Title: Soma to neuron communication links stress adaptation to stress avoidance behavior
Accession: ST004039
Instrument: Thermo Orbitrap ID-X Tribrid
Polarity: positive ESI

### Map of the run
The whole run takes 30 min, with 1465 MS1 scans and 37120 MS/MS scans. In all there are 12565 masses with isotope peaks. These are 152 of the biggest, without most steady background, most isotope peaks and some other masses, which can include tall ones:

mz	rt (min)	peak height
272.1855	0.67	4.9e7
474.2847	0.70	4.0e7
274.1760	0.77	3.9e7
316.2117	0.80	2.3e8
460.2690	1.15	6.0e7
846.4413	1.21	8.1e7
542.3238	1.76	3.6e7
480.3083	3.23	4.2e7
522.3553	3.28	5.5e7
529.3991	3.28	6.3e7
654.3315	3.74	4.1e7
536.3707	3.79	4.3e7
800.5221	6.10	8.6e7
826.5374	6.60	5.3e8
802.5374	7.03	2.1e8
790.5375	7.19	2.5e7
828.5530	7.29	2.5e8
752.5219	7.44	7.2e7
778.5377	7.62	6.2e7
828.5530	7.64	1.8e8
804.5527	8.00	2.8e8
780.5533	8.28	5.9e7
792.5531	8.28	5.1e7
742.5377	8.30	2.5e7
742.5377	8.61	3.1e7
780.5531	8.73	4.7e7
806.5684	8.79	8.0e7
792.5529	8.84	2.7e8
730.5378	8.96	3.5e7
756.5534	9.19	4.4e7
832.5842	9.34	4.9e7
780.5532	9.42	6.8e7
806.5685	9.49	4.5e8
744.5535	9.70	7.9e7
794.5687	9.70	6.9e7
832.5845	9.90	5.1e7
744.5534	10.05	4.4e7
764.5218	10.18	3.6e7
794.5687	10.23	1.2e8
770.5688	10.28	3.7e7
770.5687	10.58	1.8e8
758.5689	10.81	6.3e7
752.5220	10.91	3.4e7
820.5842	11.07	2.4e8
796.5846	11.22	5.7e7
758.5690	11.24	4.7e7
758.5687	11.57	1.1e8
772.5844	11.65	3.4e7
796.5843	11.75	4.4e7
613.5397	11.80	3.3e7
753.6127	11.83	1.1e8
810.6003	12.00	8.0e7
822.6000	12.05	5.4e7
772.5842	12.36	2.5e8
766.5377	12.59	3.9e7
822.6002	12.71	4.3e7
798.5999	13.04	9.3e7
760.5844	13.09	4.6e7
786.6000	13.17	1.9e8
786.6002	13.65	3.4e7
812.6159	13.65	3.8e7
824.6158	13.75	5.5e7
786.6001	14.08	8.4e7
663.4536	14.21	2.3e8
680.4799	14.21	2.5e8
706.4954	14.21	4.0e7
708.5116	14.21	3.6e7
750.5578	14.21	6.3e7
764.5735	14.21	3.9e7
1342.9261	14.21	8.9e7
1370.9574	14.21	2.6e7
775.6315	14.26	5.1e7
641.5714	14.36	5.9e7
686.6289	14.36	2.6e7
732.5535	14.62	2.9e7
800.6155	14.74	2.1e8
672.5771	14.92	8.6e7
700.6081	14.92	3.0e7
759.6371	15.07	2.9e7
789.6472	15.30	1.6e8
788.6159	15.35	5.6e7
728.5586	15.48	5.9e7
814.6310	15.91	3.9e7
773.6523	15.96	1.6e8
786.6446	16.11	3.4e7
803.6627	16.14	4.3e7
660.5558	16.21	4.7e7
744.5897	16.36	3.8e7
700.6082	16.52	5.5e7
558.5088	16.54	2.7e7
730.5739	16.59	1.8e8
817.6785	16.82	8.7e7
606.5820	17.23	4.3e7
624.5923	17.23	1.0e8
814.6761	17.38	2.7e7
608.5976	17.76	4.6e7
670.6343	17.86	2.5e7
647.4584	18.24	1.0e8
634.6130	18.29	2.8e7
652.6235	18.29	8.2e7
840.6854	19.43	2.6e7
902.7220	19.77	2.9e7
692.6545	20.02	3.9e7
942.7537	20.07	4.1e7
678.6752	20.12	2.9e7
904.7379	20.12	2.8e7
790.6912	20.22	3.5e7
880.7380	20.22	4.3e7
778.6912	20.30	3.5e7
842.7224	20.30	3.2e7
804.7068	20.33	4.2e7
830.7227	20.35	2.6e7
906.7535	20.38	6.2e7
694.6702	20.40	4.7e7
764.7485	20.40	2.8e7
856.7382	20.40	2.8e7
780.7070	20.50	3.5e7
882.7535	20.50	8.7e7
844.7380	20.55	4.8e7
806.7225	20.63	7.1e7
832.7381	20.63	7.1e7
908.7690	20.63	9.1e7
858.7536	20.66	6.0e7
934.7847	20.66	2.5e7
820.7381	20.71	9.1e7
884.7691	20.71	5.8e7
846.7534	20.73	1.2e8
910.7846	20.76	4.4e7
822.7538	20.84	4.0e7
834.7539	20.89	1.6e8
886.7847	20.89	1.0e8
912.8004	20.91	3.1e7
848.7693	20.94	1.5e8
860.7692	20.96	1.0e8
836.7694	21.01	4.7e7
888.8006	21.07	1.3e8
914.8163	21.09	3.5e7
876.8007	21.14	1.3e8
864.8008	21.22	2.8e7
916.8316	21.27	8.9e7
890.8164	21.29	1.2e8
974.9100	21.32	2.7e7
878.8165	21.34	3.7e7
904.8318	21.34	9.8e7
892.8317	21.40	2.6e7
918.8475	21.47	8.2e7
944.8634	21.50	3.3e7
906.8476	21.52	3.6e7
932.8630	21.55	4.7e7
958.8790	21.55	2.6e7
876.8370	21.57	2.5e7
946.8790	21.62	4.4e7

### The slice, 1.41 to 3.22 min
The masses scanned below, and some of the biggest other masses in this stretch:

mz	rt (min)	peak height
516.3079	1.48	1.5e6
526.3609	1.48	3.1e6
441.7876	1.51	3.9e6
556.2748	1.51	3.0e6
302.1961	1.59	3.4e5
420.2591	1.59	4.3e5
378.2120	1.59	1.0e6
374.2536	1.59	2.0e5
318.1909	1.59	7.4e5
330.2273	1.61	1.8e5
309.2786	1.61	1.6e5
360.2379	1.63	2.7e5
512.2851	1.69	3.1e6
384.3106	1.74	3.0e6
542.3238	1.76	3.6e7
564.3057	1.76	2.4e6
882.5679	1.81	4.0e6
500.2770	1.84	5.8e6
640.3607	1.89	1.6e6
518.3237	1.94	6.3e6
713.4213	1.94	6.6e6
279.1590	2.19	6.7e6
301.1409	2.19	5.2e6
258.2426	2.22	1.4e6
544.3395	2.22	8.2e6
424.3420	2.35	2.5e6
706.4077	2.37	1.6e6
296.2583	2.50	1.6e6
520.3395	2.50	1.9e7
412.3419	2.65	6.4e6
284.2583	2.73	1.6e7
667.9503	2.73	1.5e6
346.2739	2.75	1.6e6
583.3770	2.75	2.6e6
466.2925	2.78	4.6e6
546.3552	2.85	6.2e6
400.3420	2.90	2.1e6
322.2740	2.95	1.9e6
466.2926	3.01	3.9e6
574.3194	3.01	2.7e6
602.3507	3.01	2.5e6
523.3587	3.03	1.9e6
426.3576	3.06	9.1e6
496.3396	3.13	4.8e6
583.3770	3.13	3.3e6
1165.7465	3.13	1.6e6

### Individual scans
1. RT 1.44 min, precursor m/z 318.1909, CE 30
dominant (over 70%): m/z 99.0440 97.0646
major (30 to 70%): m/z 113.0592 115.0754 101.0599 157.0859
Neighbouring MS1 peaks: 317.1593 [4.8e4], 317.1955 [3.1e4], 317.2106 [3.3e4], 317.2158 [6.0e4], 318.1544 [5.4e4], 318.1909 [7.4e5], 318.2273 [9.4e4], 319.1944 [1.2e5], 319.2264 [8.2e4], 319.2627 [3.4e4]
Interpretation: Likely formula C15H24O6 ([M+NH4]+, ion C15H28NO6+). Estimated probability 0.91.
Peak formulas, by exact mass:
97.0646 = C6H9O+
99.0440 = C5H7O2+
101.0599 = C5H9O2+
113.0592 = C6H9O2+
115.0754 = C6H11O2+
157.0859 = C8H13O3+ loss of C7H15NO3

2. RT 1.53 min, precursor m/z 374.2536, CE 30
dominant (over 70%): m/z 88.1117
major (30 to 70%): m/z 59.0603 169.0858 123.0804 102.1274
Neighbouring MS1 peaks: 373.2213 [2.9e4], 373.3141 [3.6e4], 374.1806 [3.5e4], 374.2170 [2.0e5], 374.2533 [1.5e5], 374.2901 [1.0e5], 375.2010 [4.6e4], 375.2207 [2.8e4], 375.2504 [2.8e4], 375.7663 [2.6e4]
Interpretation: Best ion formula, uncertain: C19H36NO6+. A better scan would help confirm this. Estimated probability 0.89. The spectrum may be mixed.
Peak formulas, by exact mass:
88.1117 = C5H14N+
102.1274 = C6H16N+
123.0804 = C8H11O+
169.0858 = C9H13O3+

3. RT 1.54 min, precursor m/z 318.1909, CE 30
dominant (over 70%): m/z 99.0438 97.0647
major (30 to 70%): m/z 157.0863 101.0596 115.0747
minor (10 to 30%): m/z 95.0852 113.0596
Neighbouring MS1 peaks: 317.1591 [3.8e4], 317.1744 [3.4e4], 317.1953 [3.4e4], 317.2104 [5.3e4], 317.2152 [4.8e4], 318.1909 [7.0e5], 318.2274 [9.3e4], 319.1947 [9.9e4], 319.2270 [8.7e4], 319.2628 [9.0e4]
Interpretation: Likely formula C15H24O6 ([M+NH4]+, ion C15H28NO6+). Estimated probability 0.92.
Peak formulas, by exact mass:
95.0852 = C7H11+
97.0647 = C6H9O+
99.0438 = C5H7O2+
101.0596 = C5H9O2+
113.0596 = C6H9O2+
115.0747 = C6H11O2+
157.0863 = C8H13O3+ loss of C7H15NO3

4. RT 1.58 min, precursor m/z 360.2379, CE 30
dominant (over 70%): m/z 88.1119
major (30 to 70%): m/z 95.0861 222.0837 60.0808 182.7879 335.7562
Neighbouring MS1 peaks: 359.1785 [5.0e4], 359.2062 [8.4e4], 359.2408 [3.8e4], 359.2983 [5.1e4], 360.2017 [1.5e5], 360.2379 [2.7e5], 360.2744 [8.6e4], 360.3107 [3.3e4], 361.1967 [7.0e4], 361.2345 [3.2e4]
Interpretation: Best ion formula, uncertain: C18H34NO6+. Estimated probability 0.61. The spectrum may be mixed.
Peak formulas, by exact mass:
60.0808 = C3H10N+
88.1119 = C5H14N+
95.0861 = C7H11+

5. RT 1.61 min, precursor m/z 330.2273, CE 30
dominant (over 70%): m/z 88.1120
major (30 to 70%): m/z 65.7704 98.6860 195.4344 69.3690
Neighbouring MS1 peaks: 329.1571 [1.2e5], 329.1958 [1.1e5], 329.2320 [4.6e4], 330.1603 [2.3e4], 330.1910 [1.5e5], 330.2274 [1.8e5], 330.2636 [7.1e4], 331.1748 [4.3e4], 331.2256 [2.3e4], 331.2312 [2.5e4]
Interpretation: Composition C17H32NO5+; not identified further. A better scan would help confirm this. Some main peaks are unassigned, so the spectrum may be mixed. The spectrum may be mixed.

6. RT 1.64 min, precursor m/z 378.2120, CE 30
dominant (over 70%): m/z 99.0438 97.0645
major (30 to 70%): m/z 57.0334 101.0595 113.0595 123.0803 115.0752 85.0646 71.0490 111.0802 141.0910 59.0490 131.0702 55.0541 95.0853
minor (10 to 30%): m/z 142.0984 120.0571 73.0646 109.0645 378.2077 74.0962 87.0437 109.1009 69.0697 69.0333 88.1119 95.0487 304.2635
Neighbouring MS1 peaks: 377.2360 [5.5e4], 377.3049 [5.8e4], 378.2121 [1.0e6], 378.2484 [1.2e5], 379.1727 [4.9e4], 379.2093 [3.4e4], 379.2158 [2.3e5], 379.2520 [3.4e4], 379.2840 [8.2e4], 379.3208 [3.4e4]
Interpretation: Composition C17H32NO8+; not identified further. Estimated probability 0.91.
Peak formulas, by exact mass:
55.0541 = C4H7+
57.0334 = C3H5O+
59.0490 = C3H7O+
69.0333 = C4H5O+
69.0697 = C5H9+
71.0490 = C4H7O+
73.0646 = C4H9O+
85.0646 = C5H9O+
87.0437 = C4H7O2+
95.0487 = C6H7O+
95.0853 = C7H11+
97.0645 = C6H9O+
99.0438 = C5H7O2+
101.0595 = C5H9O2+
109.0645 = C7H9O+
109.1009 = C8H13+
111.0802 = C7H11O+
113.0595 = C6H9O2+
115.0752 = C6H11O2+
120.0571 = C8H8O+•
123.0803 = C8H11O+
131.0702 = C6H11O3+
141.0910 = C8H13O2+
378.2077 = C17H32NO8+ (precursor)

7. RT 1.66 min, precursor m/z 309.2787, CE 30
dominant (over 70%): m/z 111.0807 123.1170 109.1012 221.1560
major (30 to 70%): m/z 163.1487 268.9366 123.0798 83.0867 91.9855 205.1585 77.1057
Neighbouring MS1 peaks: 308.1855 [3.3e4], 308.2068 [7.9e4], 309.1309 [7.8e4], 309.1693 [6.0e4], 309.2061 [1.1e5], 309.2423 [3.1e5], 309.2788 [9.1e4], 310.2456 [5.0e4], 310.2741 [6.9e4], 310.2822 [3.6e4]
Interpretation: Composition C20H37O2+; not identified further. Estimated probability 0.93.
Peak formulas, by exact mass:
109.1012 = C8H13+
111.0807 = C7H11O+ loss of C13H26O
123.0798 = C8H11O+ loss of C12H26O
123.1170 = C9H15+ loss of C11H22O2
163.1487 = C12H19+ loss of C8H18O2
Candidates for C20H36O2 [M+H]+, with the chance of each:
peregrinol, CC(=CCO)CCC1(O)C(C)CCC2C(C)(C)CCCC21C (0.26)
not listed (0.74)

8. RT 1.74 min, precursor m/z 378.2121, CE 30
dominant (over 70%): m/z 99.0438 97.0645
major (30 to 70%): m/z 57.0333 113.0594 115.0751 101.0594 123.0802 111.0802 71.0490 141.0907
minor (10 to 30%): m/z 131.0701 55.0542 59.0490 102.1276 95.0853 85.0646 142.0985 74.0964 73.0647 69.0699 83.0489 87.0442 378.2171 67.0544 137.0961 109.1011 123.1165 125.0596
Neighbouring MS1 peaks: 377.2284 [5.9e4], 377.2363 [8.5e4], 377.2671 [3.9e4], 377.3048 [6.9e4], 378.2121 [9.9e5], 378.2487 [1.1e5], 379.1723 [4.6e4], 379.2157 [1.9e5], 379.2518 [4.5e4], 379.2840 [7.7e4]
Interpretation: Composition C17H32NO8+; not identified further. Estimated probability 0.91.
Peak formulas, by exact mass:
55.0542 = C4H7+
57.0333 = C3H5O+
59.0490 = C3H7O+
67.0544 = C5H7+
69.0699 = C5H9+
71.0490 = C4H7O+
73.0647 = C4H9O+
83.0489 = C5H7O+
85.0646 = C5H9O+
87.0442 = C4H7O2+
95.0853 = C7H11+
97.0645 = C6H9O+
99.0438 = C5H7O2+
101.0594 = C5H9O2+
109.1011 = C8H13+
111.0802 = C7H11O+
113.0594 = C6H9O2+
115.0751 = C6H11O2+
123.0802 = C8H11O+
123.1165 = C9H15+
125.0596 = C7H9O2+
131.0701 = C6H11O3+
137.0961 = C9H13O+
141.0907 = C8H13O2+

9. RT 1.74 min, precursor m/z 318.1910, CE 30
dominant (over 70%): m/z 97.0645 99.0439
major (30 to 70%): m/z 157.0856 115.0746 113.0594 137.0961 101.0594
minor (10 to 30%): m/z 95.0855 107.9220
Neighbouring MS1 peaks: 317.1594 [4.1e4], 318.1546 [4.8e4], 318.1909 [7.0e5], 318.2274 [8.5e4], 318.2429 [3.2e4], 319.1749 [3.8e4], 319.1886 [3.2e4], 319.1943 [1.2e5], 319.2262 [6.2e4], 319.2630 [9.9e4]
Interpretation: Composition C15H28NO6+; not identified further. Estimated probability 0.98.
Peak formulas, by exact mass:
95.0855 = C7H11+
97.0645 = C6H9O+
99.0439 = C5H7O2+
101.0594 = C5H9O2+
113.0594 = C6H9O2+
115.0746 = C6H11O2+
137.0961 = C9H13O+ loss of C6H15NO5
157.0856 = C8H13O3+ loss of C7H15NO3

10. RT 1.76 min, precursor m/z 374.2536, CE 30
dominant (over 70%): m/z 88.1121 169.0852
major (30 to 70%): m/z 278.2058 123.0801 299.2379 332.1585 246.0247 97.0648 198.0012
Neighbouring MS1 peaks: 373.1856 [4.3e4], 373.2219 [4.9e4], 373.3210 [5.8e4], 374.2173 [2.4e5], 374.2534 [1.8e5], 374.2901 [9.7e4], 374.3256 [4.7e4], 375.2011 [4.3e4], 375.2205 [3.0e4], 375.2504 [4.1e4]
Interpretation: Best ion formula, uncertain: C19H36NO6+. Estimated probability 0.52. The spectrum may be mixed.
Peak formulas, by exact mass:
88.1121 = C5H14N+
97.0648 = C6H9O+
123.0801 = C8H11O+
169.0852 = C9H13O3+

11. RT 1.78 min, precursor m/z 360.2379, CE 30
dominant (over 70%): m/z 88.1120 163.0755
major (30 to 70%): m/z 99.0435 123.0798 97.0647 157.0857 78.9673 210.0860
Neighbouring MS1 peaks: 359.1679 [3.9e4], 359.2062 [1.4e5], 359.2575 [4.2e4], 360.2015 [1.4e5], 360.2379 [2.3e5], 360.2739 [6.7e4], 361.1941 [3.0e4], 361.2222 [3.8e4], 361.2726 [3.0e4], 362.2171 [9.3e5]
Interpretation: Best ion formula, uncertain: C18H34NO6+. Estimated probability 0.84.
Peak formulas, by exact mass:
88.1120 = C5H14N+
97.0647 = C6H9O+
99.0435 = C5H7O2+
123.0798 = C8H11O+
157.0857 = C8H13O3+
163.0755 = C10H11O2+

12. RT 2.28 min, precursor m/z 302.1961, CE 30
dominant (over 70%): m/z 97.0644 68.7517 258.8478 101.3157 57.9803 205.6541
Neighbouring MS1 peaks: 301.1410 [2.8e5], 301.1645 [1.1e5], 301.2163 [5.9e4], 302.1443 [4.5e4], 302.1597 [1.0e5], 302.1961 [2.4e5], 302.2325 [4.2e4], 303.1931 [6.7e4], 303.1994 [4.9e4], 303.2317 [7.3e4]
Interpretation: Best ion formula, uncertain: C15H28NO5+. Some main peaks are unassigned, so the spectrum may be mixed. The spectrum may be mixed.

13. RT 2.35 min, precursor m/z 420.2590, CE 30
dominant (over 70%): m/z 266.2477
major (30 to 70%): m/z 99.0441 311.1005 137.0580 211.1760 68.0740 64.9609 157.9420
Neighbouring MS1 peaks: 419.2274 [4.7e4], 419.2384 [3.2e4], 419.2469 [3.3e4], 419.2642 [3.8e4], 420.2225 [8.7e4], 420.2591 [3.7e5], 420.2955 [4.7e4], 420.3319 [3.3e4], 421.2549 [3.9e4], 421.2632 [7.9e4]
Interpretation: Best ion formula, uncertain: C20H38NO8+. Some main peaks are unassigned, so the spectrum may be mixed.

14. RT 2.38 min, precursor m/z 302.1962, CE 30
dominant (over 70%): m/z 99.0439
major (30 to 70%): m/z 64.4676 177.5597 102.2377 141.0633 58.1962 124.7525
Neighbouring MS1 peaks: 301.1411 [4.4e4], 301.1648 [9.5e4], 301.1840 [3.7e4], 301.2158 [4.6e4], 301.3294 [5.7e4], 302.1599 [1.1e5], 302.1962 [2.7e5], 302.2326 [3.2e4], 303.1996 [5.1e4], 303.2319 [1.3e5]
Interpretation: Composition C15H28NO5+; not identified further. A better scan would help confirm this. Some main peaks are unassigned, so the spectrum may be mixed.

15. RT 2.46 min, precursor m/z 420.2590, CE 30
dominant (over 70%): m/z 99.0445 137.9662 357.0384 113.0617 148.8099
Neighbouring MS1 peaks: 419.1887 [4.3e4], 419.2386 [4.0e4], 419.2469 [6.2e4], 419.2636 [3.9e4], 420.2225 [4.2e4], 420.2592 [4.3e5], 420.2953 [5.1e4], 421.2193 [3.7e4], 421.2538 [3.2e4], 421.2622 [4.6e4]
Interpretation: Best ion formula, uncertain: C20H38NO8+. A better scan would help confirm this. Some main peaks are unassigned, so the spectrum may be mixed.

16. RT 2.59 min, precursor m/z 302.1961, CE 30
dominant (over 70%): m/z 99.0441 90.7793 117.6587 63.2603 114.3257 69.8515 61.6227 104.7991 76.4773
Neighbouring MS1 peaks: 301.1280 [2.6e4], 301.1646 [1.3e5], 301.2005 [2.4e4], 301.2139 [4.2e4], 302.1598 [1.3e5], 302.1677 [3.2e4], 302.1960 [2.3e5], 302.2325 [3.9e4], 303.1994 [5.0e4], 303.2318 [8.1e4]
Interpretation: Composition C15H28NO5+; not identified further. A better scan would help confirm this. Some main peaks are unassigned, so the spectrum may be mixed.

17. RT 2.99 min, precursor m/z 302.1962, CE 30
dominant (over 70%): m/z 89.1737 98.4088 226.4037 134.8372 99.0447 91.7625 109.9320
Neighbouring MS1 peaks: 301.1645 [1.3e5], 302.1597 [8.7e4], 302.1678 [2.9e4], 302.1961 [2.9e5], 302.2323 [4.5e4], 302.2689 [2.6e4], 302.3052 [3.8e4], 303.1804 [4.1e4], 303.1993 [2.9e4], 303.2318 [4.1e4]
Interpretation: Composition C15H28NO5+; not identified further. A better scan would help confirm this. Some main peaks are unassigned, so the spectrum may be mixed.

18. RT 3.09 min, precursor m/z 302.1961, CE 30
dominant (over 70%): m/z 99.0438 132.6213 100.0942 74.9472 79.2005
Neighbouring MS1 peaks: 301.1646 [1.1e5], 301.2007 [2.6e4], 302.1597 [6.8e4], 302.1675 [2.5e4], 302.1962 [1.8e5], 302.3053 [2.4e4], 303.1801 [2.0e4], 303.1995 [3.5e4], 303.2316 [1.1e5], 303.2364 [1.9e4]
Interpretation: Best ion formula, uncertain: C15H28NO5+. Some main peaks are unassigned, so the spectrum may be mixed.

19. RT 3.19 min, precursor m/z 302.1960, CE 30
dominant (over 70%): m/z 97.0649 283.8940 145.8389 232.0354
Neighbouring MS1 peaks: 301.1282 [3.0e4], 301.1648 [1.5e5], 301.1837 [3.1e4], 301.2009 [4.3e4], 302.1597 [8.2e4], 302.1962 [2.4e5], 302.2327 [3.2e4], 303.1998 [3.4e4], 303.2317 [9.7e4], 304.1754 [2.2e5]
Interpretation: Composition C15H28NO5+; not identified further. Some main peaks are unassigned, so the spectrum may be mixed.

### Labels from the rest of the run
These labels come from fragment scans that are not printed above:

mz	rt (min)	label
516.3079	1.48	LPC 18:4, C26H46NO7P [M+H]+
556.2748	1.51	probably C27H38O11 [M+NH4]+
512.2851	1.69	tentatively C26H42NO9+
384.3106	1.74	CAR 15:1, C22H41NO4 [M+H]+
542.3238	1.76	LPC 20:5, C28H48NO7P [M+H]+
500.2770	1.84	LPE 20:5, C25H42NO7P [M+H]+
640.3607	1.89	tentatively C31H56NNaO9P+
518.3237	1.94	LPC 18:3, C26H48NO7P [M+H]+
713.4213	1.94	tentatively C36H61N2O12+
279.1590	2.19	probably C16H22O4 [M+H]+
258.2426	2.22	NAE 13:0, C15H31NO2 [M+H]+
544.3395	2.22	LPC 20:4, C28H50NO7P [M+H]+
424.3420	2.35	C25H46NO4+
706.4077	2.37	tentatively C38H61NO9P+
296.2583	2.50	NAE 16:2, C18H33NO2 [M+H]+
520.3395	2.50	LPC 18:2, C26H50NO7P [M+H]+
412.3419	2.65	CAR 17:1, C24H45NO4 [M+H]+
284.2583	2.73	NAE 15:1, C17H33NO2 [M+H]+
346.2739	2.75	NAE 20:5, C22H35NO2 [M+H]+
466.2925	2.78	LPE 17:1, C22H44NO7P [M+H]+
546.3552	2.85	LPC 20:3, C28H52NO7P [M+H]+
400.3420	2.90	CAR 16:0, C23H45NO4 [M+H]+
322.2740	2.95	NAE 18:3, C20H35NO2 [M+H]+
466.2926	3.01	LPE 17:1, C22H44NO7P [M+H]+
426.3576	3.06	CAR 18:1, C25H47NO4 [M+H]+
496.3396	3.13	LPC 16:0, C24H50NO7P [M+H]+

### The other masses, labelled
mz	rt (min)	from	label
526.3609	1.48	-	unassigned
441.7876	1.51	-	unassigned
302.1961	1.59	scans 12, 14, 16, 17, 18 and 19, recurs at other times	tentatively C15H28NO5+ (the spectrum may be mixed) (perhaps background, or a peak's tail)
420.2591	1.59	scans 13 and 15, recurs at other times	tentatively C20H38NO8+ (the spectrum may be mixed) (perhaps background, or a peak's tail)
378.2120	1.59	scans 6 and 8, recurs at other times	C17H32NO8+ (perhaps background, or a peak's tail)
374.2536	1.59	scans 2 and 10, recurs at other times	tentatively C19H36NO6+ (the spectrum may be mixed) (perhaps background, or a peak's tail)
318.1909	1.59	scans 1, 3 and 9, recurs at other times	probably C15H24O6 [M+NH4]+ (perhaps background, or a peak's tail)
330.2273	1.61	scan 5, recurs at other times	probably C17H32NO5+ (the spectrum may be mixed) (perhaps background, or a peak's tail)
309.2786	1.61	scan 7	C20H37O2+
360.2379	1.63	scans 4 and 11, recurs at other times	tentatively C18H34NO6+ (the spectrum may be mixed) (perhaps background, or a peak's tail)
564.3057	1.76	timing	probably [M+Na]+ of the molecule that gives 542.3238 (LPC 20:5)
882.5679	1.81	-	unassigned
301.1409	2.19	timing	probably [M+Na]+ of the molecule that gives 279.1590 (C16H22O4)
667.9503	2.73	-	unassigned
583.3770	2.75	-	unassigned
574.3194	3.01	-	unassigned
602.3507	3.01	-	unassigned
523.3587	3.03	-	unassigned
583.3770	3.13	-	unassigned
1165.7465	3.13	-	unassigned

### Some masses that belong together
- At 1.76 min, 2 masses probably come from one molecule, LPC 20:5 (C28H48NO7P): 542.3238 [M+H]+ and 564.3057 [M+Na]+.
- At 2.19 min, 2 masses probably come from one molecule, C16H22O4: 279.1590 [M+H]+ and 301.1409 [M+Na]+.